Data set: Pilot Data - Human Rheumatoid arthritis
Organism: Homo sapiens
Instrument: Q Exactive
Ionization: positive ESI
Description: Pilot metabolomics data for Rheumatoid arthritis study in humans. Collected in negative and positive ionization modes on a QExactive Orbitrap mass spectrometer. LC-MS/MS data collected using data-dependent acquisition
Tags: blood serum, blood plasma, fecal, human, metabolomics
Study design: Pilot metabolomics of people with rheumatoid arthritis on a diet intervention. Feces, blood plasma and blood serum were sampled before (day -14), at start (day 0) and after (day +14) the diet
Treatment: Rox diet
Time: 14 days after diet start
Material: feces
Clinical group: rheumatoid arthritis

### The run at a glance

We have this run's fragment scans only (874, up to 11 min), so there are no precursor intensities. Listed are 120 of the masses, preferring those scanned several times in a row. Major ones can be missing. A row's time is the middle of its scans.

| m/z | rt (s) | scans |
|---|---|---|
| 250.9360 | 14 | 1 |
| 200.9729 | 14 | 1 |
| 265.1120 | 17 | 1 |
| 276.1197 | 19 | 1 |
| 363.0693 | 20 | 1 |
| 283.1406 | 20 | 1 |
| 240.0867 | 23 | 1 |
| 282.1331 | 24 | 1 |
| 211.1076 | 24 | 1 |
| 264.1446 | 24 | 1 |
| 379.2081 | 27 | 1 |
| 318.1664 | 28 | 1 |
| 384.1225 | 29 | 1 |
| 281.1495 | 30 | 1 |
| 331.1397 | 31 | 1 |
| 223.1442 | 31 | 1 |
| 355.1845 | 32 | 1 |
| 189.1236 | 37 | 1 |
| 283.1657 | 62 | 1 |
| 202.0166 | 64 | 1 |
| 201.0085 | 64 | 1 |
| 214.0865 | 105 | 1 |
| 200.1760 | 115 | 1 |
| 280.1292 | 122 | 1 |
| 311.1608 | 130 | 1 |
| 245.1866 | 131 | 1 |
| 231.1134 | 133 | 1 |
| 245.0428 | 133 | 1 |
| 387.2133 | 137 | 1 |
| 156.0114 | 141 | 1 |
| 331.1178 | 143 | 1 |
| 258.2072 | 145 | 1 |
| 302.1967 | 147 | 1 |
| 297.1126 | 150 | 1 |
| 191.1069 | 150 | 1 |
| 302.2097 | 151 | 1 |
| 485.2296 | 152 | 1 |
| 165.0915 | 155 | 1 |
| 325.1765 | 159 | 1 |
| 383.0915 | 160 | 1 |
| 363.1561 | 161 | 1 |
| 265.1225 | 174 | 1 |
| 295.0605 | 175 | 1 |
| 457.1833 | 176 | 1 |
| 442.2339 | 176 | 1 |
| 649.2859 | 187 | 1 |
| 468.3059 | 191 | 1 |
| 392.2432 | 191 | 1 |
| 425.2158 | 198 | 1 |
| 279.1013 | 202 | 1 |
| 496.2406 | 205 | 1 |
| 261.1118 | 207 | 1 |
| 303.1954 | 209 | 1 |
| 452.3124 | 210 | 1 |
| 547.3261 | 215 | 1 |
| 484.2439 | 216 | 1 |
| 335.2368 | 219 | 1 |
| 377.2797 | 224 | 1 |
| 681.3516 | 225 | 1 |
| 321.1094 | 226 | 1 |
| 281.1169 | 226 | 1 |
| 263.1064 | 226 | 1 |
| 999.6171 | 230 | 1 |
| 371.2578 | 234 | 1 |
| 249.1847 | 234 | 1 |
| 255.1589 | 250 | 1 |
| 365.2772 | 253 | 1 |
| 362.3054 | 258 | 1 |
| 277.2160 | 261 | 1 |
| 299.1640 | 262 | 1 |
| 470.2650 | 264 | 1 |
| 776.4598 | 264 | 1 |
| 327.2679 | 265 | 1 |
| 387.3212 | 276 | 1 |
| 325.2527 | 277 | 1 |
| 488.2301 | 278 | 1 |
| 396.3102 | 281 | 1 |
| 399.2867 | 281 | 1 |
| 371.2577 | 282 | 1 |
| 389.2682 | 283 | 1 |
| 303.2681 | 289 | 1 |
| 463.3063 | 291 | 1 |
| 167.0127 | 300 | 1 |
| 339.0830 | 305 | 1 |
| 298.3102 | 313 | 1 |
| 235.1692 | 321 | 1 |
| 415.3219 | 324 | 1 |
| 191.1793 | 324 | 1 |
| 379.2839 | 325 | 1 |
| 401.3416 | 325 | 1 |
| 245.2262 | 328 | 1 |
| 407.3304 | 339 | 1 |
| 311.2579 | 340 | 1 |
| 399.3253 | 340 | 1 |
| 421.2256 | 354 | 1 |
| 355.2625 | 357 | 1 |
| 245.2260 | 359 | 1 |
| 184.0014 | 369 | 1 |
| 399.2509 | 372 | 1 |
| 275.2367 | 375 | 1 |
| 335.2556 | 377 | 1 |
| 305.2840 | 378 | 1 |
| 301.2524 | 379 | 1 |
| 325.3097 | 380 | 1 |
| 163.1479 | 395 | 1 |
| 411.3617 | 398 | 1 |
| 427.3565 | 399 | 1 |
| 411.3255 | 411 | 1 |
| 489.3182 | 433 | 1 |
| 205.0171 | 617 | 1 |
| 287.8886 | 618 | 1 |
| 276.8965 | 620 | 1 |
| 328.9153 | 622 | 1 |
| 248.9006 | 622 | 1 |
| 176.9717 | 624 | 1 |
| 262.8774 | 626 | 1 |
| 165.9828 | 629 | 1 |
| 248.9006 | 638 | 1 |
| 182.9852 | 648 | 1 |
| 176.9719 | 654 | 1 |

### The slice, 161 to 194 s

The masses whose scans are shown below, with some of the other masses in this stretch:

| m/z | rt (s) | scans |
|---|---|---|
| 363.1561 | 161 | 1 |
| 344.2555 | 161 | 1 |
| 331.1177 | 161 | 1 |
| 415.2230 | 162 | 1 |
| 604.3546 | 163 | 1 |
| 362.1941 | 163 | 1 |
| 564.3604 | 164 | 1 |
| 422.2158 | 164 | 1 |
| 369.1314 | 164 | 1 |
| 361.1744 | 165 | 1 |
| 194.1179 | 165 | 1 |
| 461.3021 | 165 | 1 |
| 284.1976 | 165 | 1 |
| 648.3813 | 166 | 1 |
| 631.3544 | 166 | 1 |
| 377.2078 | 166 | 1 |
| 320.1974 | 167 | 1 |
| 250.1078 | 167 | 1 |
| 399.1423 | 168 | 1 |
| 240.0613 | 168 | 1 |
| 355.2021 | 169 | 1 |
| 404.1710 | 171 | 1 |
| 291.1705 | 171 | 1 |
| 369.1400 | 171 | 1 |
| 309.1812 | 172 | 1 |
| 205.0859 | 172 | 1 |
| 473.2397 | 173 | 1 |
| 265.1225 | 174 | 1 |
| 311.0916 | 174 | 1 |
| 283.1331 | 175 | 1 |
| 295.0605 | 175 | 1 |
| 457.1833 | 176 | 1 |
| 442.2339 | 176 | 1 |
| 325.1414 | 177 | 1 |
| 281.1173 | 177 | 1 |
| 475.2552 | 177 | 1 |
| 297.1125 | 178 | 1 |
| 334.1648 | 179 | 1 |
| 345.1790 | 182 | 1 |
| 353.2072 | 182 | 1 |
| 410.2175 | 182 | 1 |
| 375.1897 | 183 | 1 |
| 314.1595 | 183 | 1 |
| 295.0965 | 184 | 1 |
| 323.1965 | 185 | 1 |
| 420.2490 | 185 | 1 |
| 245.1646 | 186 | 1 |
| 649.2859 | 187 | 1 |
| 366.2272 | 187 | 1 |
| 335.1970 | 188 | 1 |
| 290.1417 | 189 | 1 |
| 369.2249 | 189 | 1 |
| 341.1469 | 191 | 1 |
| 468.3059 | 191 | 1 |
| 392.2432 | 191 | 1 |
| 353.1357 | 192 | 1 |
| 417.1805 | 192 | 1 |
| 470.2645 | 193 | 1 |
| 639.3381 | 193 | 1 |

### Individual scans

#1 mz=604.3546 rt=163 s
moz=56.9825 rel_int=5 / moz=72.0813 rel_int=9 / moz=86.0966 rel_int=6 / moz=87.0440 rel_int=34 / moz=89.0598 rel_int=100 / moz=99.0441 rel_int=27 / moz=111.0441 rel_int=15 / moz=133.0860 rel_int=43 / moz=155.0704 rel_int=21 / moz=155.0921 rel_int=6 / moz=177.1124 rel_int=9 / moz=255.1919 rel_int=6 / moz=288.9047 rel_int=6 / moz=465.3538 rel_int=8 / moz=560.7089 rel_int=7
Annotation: Likely formula C26H50O14 ([M+NH4]+, ion C26H54NO14+).
Peak formulas, by exact mass: m/z 177.1124 C8H17O4+; m/z 155.0704 C8H11O3+; m/z 133.0860 C6H13O3+; m/z 111.0441 C6H7O2+; m/z 99.0441 C5H7O2+; m/z 89.0598 C4H9O2+; m/z 87.0440 C4H7O2+
Structure candidates for C26H50O14 [M+NH4]+, most likely first: OCCOCCOCCOCCOCCOC1COC2C(OCCOCCOCCOCCOCCO)COC12 (in silico): 0.11; OCCOCCOCCOCCOCCOCCOC1COC2C(OCCOCCOCCOCCO)COC12 (in silico): 0.04; not listed: 0.85

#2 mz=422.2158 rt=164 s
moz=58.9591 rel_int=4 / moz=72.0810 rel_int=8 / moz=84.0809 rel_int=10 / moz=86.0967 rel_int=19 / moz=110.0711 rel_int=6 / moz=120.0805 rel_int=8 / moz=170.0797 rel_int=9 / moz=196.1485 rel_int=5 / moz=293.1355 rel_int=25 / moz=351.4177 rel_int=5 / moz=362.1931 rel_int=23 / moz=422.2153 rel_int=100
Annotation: By mass alone: 120.0805 C8H10N+, 110.0711 C5H8N3+, 86.0967 C5H12N+, 84.0809 C5H10N+, 72.0810 C4H10N+. Often a marker: 120.0805 (phenylalanine immonium), 110.0711 (histidine immonium), 86.0967 (leucine or isoleucine immonium); isomers are possible. No confident formula. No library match.

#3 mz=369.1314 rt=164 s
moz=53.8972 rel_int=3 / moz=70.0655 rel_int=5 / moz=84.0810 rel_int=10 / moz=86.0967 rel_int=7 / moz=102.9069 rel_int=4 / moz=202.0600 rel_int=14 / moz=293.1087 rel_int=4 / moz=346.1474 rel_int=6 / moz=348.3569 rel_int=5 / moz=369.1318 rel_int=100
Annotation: By mass alone: 86.0967 C5H12N+, 84.0810 C5H10N+, 70.0655 C4H8N+. Often a marker: 86.0967 (leucine or isoleucine immonium), 84.0810 (lysine or pipecolate immonium), 70.0655 (proline immonium); isomers are possible. No confident formula. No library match.

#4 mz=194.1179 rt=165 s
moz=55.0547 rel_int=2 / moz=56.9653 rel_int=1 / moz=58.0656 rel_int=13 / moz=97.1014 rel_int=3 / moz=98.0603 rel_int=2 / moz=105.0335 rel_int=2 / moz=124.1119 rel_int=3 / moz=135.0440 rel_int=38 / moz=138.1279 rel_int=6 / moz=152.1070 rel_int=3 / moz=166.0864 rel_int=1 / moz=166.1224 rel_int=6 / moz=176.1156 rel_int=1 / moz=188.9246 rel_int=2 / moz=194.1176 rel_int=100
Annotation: Composition C11H16NO2+; not identified further.
Peak formulas, by exact mass: m/z 194.1176 C11H16NO2+ precursor; m/z 166.1224 C10H16NO+ loss of CO; m/z 152.1070 C9H14NO+ loss of C2H2O; m/z 138.1279 C9H16N+ loss of C2O2; m/z 135.0440 C8H7O2+ loss of C3H9N; m/z 124.1119 C8H14N+ loss of C3H2O2; m/z 105.0335 C7H5O+ loss of C4H11NO; m/z 98.0603 C5H8NO+ loss of C6H8O; m/z 97.1014 C7H13+ loss of C4H3NO2; m/z 58.0656 C3H8N+; m/z 55.0547 C4H7+

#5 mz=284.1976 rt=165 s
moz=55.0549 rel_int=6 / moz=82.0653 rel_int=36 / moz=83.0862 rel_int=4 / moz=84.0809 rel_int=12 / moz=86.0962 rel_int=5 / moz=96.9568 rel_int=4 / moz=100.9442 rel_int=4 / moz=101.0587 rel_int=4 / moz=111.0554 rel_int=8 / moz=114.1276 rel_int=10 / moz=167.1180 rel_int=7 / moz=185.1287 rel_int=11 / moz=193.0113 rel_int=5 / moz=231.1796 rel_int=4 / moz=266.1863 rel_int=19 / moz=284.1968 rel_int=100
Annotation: Tentative composition C14H26N3O3+.
Peak formulas, by exact mass: m/z 284.1968 C14H26N3O3+ precursor; m/z 266.1863 C14H24N3O2+ loss of H2O; m/z 185.1287 C9H17N2O2+ loss of C5H9NO; m/z 167.1180 C9H15N2O+; m/z 114.1276 C7H16N+; m/z 111.0554 C5H7N2O+; m/z 86.0962 C5H12N+; m/z 84.0809 C5H10N+; m/z 83.0862 C6H11+; m/z 82.0653 C5H8N+; m/z 55.0549 C4H7+

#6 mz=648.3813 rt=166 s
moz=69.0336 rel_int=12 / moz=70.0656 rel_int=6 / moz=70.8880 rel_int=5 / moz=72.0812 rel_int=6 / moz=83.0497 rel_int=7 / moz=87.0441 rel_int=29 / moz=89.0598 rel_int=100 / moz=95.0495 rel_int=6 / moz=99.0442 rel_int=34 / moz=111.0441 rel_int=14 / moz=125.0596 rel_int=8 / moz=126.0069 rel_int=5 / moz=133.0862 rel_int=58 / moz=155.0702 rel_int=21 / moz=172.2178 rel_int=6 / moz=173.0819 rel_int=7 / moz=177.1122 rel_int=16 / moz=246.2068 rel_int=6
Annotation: Likely formula C28H54O15 ([M+NH4]+, ion C28H58NO15+).
Peak formulas, by exact mass: m/z 246.2068 C13H28NO3+; m/z 177.1122 C8H17O4+; m/z 155.0702 C8H11O3+; m/z 133.0862 C6H13O3+; m/z 125.0596 C7H9O2+; m/z 111.0441 C6H7O2+; m/z 99.0442 C5H7O2+; m/z 95.0495 C6H7O+; m/z 89.0598 C4H9O2+; m/z 87.0441 C4H7O2+; m/z 83.0497 C5H7O+; m/z 69.0336 C4H5O+
Structure candidates for C28H54O15 [M+NH4]+, most likely first: OCCOCCOCCOCCOCCOCCOC1COC2C(OCCOCCOCCOCCOCCO)COC12 (in silico): 0.14; not listed: 0.86

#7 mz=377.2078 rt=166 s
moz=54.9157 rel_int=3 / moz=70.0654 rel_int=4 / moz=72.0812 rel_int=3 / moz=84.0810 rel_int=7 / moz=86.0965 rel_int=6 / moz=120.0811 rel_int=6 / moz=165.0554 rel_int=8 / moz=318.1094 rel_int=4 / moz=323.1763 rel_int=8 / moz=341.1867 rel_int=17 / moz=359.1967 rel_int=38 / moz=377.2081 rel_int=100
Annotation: Precursor loses H2O to 359.1967, 2 H2O to 341.1867, 3 H2O to 323.1763. By mass alone: 120.0811 C8H10N+, 86.0965 C5H12N+, 84.0810 C5H10N+, 72.0812 C4H10N+, 70.0654 C4H8N+. Often a marker: 120.0811 (phenylalanine immonium), 86.0965 (leucine or isoleucine immonium), 84.0810 (lysine or pipecolate immonium); isomers are possible. Formula candidates: C20H29N2O5+, score 0.38. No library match.

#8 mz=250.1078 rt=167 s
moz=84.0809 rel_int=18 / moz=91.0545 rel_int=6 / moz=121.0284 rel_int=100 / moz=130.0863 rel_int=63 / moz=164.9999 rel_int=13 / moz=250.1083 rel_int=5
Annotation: Composition C13H16NO4+; not identified further.
Peak formulas, by exact mass: m/z 250.1083 C13H16NO4+ precursor; m/z 130.0863 C6H12NO2+; m/z 121.0284 C7H5O2+; m/z 91.0545 C7H7+; m/z 84.0809 C5H10N+

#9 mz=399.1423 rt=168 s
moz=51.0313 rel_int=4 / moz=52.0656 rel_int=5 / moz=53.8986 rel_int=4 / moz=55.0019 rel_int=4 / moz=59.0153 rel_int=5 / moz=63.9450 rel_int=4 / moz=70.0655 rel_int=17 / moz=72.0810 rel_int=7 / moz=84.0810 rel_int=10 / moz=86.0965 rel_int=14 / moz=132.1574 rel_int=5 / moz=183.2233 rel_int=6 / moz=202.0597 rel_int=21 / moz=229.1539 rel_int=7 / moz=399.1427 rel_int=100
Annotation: By mass alone: 86.0965 C5H12N+, 84.0810 C5H10N+, 72.0810 C4H10N+, 70.0655 C4H8N+. Often a marker: 86.0965 (leucine or isoleucine immonium), 84.0810 (lysine or pipecolate immonium), 70.0655 (proline immonium); isomers are possible. No confident formula. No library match.

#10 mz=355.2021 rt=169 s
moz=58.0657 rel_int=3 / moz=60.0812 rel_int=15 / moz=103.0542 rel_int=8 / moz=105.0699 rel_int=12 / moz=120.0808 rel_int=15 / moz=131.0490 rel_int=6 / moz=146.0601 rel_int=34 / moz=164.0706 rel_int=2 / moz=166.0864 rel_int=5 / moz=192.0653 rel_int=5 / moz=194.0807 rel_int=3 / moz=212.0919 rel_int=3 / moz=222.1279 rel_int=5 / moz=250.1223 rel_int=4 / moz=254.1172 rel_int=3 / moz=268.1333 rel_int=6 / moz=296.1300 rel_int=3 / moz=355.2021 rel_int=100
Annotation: Likely formula C21H27N2O3 ([M]+, ion C21H27N2O3+).
Peak formulas, by exact mass: m/z 355.2021 C21H27N2O3+ precursor; m/z 268.1333 C17H18NO2+ loss of C4H9NO; m/z 254.1172 C16H16NO2+; m/z 250.1223 C17H16NO+; m/z 222.1279 C16H16N+; m/z 194.0807 C10H12NO3+; m/z 192.0653 C10H10NO3+; m/z 166.0864 C9H12NO2+; m/z 164.0706 C9H10NO2+; m/z 146.0601 C9H8NO+; m/z 131.0490 C9H7O+; m/z 120.0808 C8H10N+; m/z 105.0699 C8H9+; m/z 103.0542 C8H7+; m/z 60.0812 C3H10N+; m/z 58.0657 C3H8N+
Structure candidates for C21H27N2O3 [M]+, most likely first: C[N+](C)(C)C(Cc1ccccc1)C(=O)NC(Cc1ccccc1)C(=O)O (in silico): 0.22; not listed: 0.78

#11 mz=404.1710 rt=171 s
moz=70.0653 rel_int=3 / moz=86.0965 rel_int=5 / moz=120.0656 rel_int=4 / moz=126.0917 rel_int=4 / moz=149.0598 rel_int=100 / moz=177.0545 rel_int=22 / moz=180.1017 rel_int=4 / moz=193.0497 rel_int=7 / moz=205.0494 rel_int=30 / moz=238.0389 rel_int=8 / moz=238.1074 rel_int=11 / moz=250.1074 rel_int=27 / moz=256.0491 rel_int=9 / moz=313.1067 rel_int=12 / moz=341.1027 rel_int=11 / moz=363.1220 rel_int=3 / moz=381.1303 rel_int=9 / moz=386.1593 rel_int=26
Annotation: Composition C21H26NO7+; not identified further.
Peak formulas, by exact mass: m/z 386.1593 C21H24NO6+ loss of H2O; m/z 341.1027 C19H17O6+; m/z 313.1067 C18H17O5+ loss of C3H9NO2; m/z 250.1074 C13H16NO4+; m/z 238.1074 C12H16NO4+; m/z 205.0494 C11H9O4+; m/z 193.0497 C10H9O4+; m/z 180.1017 C10H14NO2+; m/z 177.0545 C10H9O3+; m/z 149.0598 C9H9O2+; m/z 126.0917 C7H12NO+; m/z 86.0965 C5H12N+

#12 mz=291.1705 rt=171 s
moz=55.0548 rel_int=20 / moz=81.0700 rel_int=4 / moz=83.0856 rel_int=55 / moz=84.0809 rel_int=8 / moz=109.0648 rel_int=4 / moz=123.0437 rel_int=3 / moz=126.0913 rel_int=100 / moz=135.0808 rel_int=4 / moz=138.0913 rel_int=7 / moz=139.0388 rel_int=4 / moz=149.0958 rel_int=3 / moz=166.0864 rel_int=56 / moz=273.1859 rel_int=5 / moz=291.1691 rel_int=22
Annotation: Tentative composition C16H23N2O3+.
Peak formulas, by exact mass: m/z 291.1691 C16H23N2O3+ precursor; m/z 166.0864 C9H12NO2+; m/z 139.0388 C7H7O3+; m/z 138.0913 C8H12NO+; m/z 126.0913 C7H12NO+; m/z 109.0648 C7H9O+; m/z 84.0809 C5H10N+; m/z 83.0856 C6H11+; m/z 81.0700 C6H9+; m/z 55.0548 C4H7+

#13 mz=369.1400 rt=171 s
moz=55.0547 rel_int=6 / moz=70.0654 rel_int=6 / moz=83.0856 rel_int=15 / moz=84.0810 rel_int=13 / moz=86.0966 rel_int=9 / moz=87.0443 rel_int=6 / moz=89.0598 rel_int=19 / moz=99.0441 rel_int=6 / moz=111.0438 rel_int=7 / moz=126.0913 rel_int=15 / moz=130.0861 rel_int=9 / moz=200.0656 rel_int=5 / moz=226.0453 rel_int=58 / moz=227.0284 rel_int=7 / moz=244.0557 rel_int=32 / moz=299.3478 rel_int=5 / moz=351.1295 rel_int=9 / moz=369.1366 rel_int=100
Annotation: Precursor loses H2O to 351.1295. By mass alone: 130.0861 C6H12NO2+, 126.0913 C7H12NO+, 99.0441 C5H7O2+, 89.0598 C4H9O2+, 87.0443 C4H7O2+, 86.0966 C5H12N+, 84.0810 C5H10N+, 83.0856 C6H11+, 70.0654 C4H8N+, 55.0547 C4H7+. Often a marker: 89.0598 (polyethylene glycol unit), 86.0966 (leucine or isoleucine immonium), 84.0810 (lysine or pipecolate immonium); isomers are possible. Formula candidates: C15H21N4O7+, score 0.43. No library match.

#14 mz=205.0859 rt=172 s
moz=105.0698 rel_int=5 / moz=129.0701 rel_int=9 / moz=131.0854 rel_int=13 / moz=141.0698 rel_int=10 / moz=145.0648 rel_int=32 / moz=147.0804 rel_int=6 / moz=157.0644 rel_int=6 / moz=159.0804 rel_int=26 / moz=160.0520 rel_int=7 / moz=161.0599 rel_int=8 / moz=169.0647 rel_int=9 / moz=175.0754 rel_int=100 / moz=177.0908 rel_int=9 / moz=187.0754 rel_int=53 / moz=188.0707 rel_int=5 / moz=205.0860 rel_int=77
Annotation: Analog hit: delta-CEHC | Cc1cc(O)cc2c1OC(C)(CCC(=O)O)CC2 | [M+H-H2O]+ | delta -28.0313 | -C2H4. That gives C12H13O3+. Treat the relationship as a lead only.
Peak formulas, by exact mass: m/z 205.0860 C12H13O3+ precursor; m/z 187.0754 C12H11O2+ loss of H2O; m/z 177.0908 C11H13O2+ loss of CO; m/z 175.0754 C11H11O2+ loss of CH2O; m/z 169.0647 C12H9O+ loss of 2 H2O; m/z 161.0599 C10H9O2+ loss of C2H4O; m/z 159.0804 C11H11O+ loss of CH2O2; m/z 145.0648 C10H9O+ loss of C2H4O2

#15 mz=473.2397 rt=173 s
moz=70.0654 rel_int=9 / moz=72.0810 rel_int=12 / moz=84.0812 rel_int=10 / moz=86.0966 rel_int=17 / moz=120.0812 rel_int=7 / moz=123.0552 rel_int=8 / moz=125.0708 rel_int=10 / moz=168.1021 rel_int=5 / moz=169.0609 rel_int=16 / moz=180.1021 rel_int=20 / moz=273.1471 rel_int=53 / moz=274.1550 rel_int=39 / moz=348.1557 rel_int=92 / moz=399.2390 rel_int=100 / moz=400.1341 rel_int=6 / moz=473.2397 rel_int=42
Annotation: Precursor loses C2H2O3 to 399.2390. By mass alone: 169.0609 C7H9N2O3+, 125.0708 C6H9N2O+, 123.0552 C6H7N2O+, 120.0812 C8H10N+, 86.0966 C5H12N+, 84.0812 C5H10N+, 72.0810 C4H10N+, 70.0654 C4H8N+. Often a marker: 86.0966 (leucine or isoleucine immonium); isomers are possible. Formula candidates: C24H33N4O6+, score 0.12. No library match.

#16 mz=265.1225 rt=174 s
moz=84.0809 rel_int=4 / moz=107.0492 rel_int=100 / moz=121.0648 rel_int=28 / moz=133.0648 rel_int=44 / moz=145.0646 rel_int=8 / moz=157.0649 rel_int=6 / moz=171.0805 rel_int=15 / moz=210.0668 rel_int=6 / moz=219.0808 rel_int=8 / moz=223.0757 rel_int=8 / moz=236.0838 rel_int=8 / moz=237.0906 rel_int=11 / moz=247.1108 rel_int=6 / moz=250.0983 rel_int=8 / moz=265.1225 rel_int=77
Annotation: Composition C18H17O2+; not identified further.
Peak formulas, by exact mass: m/z 265.1225 C18H17O2+ precursor; m/z 247.1108 C18H15O+ loss of H2O; m/z 237.0906 C16H13O2+ loss of C2H4; m/z 223.0757 C15H11O2+ loss of C3H6; m/z 219.0808 C16H11O+ loss of C2H6O; m/z 171.0805 C12H11O+ loss of C6H6O; m/z 157.0649 C11H9O+; m/z 145.0646 C10H9O+; m/z 133.0648 C9H9O+; m/z 121.0648 C8H9O+; m/z 107.0492 C7H7O+

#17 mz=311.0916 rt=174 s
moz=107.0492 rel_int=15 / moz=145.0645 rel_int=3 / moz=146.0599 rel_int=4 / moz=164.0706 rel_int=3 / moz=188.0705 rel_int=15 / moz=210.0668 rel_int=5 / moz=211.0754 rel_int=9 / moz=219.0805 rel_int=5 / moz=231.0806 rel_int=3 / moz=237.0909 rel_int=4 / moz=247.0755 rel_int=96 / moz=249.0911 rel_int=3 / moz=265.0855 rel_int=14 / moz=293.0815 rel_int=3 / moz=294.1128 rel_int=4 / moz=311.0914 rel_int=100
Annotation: Likely formula C18H14O5 ([M+H]+, ion C18H15O5+).
Peak formulas, by exact mass: m/z 311.0914 C18H15O5+ precursor; m/z 265.0855 C17H13O3+ loss of CH2O2; m/z 247.0755 C17H11O2+ loss of CH2O2 + H2O; m/z 237.0909 C16H13O2+ loss of C2H2O3; m/z 219.0805 C16H11O+ loss of C2H4O4; m/z 211.0754 C14H11O2+; m/z 107.0492 C7H7O+

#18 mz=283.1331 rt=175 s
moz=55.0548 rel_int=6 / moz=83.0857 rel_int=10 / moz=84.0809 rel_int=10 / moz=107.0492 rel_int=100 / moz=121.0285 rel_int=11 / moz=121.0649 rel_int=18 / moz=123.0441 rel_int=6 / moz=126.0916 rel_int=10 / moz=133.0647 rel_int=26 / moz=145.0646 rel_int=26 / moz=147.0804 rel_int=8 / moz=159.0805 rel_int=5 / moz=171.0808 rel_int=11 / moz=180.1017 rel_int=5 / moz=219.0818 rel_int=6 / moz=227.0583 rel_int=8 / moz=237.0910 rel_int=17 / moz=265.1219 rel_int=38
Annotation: Precursor loses H2O to 265.1219, C2H6O to 237.0910. By mass alone: 126.0916 C7H12NO+, 123.0441 C7H7O2+, 121.0649 C8H9O+, 107.0492 C7H7O+, 84.0809 C5H10N+, 83.0857 C6H11+, 55.0548 C4H7+. No confident formula. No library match.

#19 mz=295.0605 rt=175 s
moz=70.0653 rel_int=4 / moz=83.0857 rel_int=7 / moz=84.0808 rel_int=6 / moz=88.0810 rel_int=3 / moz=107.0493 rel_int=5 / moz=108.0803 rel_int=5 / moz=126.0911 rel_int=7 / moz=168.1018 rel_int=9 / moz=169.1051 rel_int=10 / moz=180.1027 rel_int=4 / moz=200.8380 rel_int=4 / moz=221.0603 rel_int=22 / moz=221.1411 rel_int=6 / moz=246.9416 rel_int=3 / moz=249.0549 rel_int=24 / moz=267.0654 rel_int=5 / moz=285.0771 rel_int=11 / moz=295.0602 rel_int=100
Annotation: Precursor loses CO to 267.0654, CH2O2 to 249.0549, C2H2O3 to 221.0603. By mass alone: 126.0911 C7H12NO+, 108.0803 C7H10N+, 107.0493 C7H7O+, 84.0808 C5H10N+, 83.0857 C6H11+, 70.0653 C4H8N+. Often a marker: 84.0808 (lysine or pipecolate immonium); isomers are possible. No confident formula. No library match.

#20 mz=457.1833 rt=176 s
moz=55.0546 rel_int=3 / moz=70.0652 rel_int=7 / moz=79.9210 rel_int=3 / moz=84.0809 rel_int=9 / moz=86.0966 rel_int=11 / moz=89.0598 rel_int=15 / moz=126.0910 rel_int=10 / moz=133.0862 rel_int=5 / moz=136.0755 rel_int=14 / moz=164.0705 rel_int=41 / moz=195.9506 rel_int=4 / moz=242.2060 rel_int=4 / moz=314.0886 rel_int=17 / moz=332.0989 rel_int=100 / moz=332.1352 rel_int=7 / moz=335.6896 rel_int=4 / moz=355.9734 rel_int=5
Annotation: By mass alone: 136.0755 C8H10NO+, 133.0862 C6H13O3+, 89.0598 C4H9O2+, 86.0966 C5H12N+, 84.0809 C5H10N+, 70.0652 C4H8N+. No confident formula. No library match.

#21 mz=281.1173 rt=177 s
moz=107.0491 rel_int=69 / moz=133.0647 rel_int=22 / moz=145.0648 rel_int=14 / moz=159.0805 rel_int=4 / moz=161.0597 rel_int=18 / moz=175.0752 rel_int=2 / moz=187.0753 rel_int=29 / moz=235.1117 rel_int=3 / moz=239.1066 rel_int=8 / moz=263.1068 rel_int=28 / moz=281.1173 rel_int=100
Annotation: Composition C18H17O3+; not identified further.
Peak formulas, by exact mass: m/z 281.1173 C18H17O3+ precursor; m/z 263.1068 C18H15O2+ loss of H2O; m/z 239.1066 C16H15O2+ loss of C2H2O; m/z 235.1117 C17H15O+ loss of CH2O2; m/z 187.0753 C12H11O2+ loss of C6H6O; m/z 161.0597 C10H9O2+; m/z 159.0805 C11H11O+; m/z 145.0648 C10H9O+; m/z 133.0647 C9H9O+; m/z 107.0491 C7H7O+

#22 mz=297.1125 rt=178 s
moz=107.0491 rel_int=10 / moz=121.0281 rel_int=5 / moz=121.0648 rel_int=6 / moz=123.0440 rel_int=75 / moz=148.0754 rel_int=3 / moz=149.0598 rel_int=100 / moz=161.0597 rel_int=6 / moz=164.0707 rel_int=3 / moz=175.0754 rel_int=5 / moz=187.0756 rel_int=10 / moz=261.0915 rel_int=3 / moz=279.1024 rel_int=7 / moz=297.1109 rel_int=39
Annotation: Composition C18H17O4+; not identified further.
Peak formulas, by exact mass: m/z 297.1109 C18H17O4+ precursor; m/z 279.1024 C18H15O3+ loss of H2O; m/z 187.0756 C12H11O2+; m/z 175.0754 C11H11O2+; m/z 161.0597 C10H9O2+; m/z 149.0598 C9H9O2+; m/z 123.0440 C7H7O2+; m/z 121.0648 C8H9O+; m/z 121.0281 C7H5O2+; m/z 107.0491 C7H7O+

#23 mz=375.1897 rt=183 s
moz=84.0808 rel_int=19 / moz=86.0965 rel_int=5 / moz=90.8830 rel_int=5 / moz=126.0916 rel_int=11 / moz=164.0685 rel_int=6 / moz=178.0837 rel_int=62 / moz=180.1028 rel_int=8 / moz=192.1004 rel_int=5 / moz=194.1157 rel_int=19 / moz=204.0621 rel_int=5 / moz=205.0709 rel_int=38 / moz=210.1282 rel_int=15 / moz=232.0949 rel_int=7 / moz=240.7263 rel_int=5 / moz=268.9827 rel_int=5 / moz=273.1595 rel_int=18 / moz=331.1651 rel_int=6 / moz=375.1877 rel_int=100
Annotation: Tentative composition C18H28N2NaO5+.
Peak formulas, by exact mass: m/z 375.1877 C18H28N2NaO5+ precursor; m/z 273.1595 C16H21N2O2+; m/z 232.0949 C11H15NNaO3+; m/z 210.1282 C15H16N+; m/z 205.0709 C9H12NNaO3+•; m/z 194.1157 C9H17NNaO2+; m/z 192.1004 C9H15NNaO2+; m/z 180.1028 C10H14NO2+; m/z 178.0837 C8H13NNaO2+; m/z 164.0685 C7H11NNaO2+; m/z 126.0916 C7H12NO+; m/z 86.0965 C5H12N+; m/z 84.0808 C5H10N+

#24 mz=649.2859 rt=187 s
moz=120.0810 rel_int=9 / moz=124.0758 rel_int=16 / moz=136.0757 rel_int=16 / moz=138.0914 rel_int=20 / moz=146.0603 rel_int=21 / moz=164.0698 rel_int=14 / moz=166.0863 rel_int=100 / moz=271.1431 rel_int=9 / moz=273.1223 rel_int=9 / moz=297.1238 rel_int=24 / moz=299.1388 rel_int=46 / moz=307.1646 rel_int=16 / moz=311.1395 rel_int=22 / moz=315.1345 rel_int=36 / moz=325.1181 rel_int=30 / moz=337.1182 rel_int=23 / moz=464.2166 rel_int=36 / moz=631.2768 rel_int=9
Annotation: Likely formula C34H40N4O9 ([M+H]+, ion C34H41N4O9+).
Peak formulas, by exact mass: m/z 631.2768 C34H39N4O8+ loss of H2O; m/z 464.2166 C26H30N3O5+; m/z 337.1182 C19H17N2O4+; m/z 325.1181 C18H17N2O4+; m/z 315.1345 C17H19N2O4+; m/z 311.1395 C18H19N2O3+; m/z 307.1646 C16H23N2O4+; m/z 299.1388 C17H19N2O3+; m/z 297.1238 C17H17N2O3+; m/z 273.1223 C15H17N2O3+; m/z 271.1431 C16H19N2O2+; m/z 166.0863 C9H12NO2+; m/z 164.0698 C9H10NO2+; m/z 146.0603 C9H8NO+; m/z 138.0914 C8H12NO+; m/z 136.0757 C8H10NO+; m/z 124.0758 C7H10NO+; m/z 120.0810 C8H10N+
Structure candidates for C34H40N4O9 [M+H]+, most likely first: CC1=C(CCO)C(=O)NC1Cc1[nH]c(C2c3[nH]c(Cc4[nH]c(C=O)c(C)c4CCO)c(C)c3C(=O)C2C(=O)O)c(CCC(=O)O)c1C (in silico): 0.17; not listed: 0.83

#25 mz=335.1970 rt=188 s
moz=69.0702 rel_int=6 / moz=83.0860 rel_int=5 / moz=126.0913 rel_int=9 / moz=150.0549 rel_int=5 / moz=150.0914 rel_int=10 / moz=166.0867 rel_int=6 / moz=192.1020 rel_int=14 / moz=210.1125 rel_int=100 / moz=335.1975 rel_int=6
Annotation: Tentative composition C18H27N2O4+.
Peak formulas, by exact mass: m/z 335.1975 C18H27N2O4+ precursor; m/z 210.1125 C11H16NO3+; m/z 192.1020 C11H14NO2+; m/z 166.0867 C9H12NO2+; m/z 150.0914 C9H12NO+; m/z 150.0549 C8H8NO2+; m/z 126.0913 C7H12NO+; m/z 83.0860 C6H11+; m/z 69.0702 C5H9+

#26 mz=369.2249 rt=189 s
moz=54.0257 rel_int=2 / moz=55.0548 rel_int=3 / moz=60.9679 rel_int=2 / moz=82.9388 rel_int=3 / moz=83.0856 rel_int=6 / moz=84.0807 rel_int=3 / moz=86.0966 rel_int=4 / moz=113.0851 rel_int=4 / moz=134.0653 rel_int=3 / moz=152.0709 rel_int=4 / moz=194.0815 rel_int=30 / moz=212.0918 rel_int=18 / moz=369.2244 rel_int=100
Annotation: By mass alone: 152.0709 C8H10NO2+, 86.0966 C5H12N+, 84.0807 C5H10N+, 83.0856 C6H11+, 55.0548 C4H7+. No confident formula. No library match.

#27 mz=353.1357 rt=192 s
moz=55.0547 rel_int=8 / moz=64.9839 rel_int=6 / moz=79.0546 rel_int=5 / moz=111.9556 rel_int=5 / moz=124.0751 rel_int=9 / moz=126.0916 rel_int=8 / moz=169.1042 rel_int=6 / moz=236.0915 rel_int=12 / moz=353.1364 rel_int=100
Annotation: Composition C19H22NaO5+; not identified further. This ion alone may not settle the call.

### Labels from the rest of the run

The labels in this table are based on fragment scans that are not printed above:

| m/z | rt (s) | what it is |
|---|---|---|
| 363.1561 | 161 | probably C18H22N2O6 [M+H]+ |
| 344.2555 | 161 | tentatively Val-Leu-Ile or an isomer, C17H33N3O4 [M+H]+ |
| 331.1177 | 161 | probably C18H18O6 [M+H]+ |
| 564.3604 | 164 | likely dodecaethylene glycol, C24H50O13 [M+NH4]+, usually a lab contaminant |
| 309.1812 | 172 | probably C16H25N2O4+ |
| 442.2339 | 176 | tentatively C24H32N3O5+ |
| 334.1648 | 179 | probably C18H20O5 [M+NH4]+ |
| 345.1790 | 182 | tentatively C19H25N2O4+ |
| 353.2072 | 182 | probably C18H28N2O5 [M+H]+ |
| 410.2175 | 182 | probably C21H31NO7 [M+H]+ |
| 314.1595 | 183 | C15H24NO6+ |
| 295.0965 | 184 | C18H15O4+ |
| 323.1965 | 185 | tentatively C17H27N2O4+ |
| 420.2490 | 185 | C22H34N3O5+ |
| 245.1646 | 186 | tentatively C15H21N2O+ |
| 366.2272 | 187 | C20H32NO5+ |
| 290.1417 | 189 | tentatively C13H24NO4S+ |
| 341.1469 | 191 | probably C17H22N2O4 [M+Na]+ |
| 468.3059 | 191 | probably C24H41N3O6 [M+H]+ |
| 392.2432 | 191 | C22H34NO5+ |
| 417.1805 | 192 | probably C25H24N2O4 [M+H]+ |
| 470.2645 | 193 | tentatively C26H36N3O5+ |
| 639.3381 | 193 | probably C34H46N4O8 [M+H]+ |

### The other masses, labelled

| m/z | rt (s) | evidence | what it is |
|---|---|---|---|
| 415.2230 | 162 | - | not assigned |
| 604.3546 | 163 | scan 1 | probably C26H50O14 [M+NH4]+ |
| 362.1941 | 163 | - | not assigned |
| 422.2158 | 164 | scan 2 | not assigned |
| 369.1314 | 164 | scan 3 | not assigned |
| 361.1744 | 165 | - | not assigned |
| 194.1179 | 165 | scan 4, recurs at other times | C11H16NO2+ (perhaps background, or a peak's tail) |
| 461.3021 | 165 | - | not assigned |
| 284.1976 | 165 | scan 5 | tentatively C14H26N3O3+ |
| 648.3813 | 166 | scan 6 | probably C28H54O15 [M+NH4]+ |
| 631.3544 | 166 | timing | probably [M+H]+ of the molecule that gives 648.3813 (C28H54O15) |
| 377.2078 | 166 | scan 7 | not assigned |
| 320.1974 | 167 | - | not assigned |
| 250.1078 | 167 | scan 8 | C13H16NO4+ |
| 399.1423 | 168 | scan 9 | not assigned |
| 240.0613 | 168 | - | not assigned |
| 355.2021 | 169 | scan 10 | probably C21H27N2O3 [M]+ |
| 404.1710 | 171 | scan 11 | C21H26NO7+ |
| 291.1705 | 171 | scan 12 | tentatively C16H23N2O3+ |
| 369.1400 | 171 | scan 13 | not assigned |
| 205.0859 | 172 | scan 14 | C12H13O3+ |
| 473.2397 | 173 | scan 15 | not assigned |
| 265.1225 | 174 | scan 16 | C18H17O2+ |
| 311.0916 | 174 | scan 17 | probably C18H14O5 [M+H]+ |
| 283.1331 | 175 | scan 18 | not assigned |
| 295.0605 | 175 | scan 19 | not assigned |
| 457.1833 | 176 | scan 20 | not assigned |
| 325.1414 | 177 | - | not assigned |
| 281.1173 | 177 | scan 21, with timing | probably [M+H-2H2O]+ of the molecule that gives 334.1648 (C18H20O5) |
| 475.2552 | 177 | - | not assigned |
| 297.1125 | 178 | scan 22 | C18H17O4+ |
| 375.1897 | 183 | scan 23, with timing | probably [M+Na]+ of the molecule that gives 353.2072 (C18H28N2O5) |
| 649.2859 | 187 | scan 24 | probably C34H40N4O9 [M+H]+ |
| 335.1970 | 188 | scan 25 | tentatively C18H27N2O4+ |
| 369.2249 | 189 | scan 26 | not assigned |
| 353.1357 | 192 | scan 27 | probably C19H22NaO5+ |

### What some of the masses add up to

- At 166 s, 2 masses probably come from one molecule, C28H54O15: 648.3813 [M+NH4]+ and 631.3544 [M+H]+.
- At 179 s, 2 masses probably come from one molecule, C18H20O5: 334.1648 [M+NH4]+ and 281.1173 [M+H-2H2O]+.
- At 182 s, 2 masses probably come from one molecule, C18H28N2O5: 353.2072 [M+H]+ and 375.1897 [M+Na]+.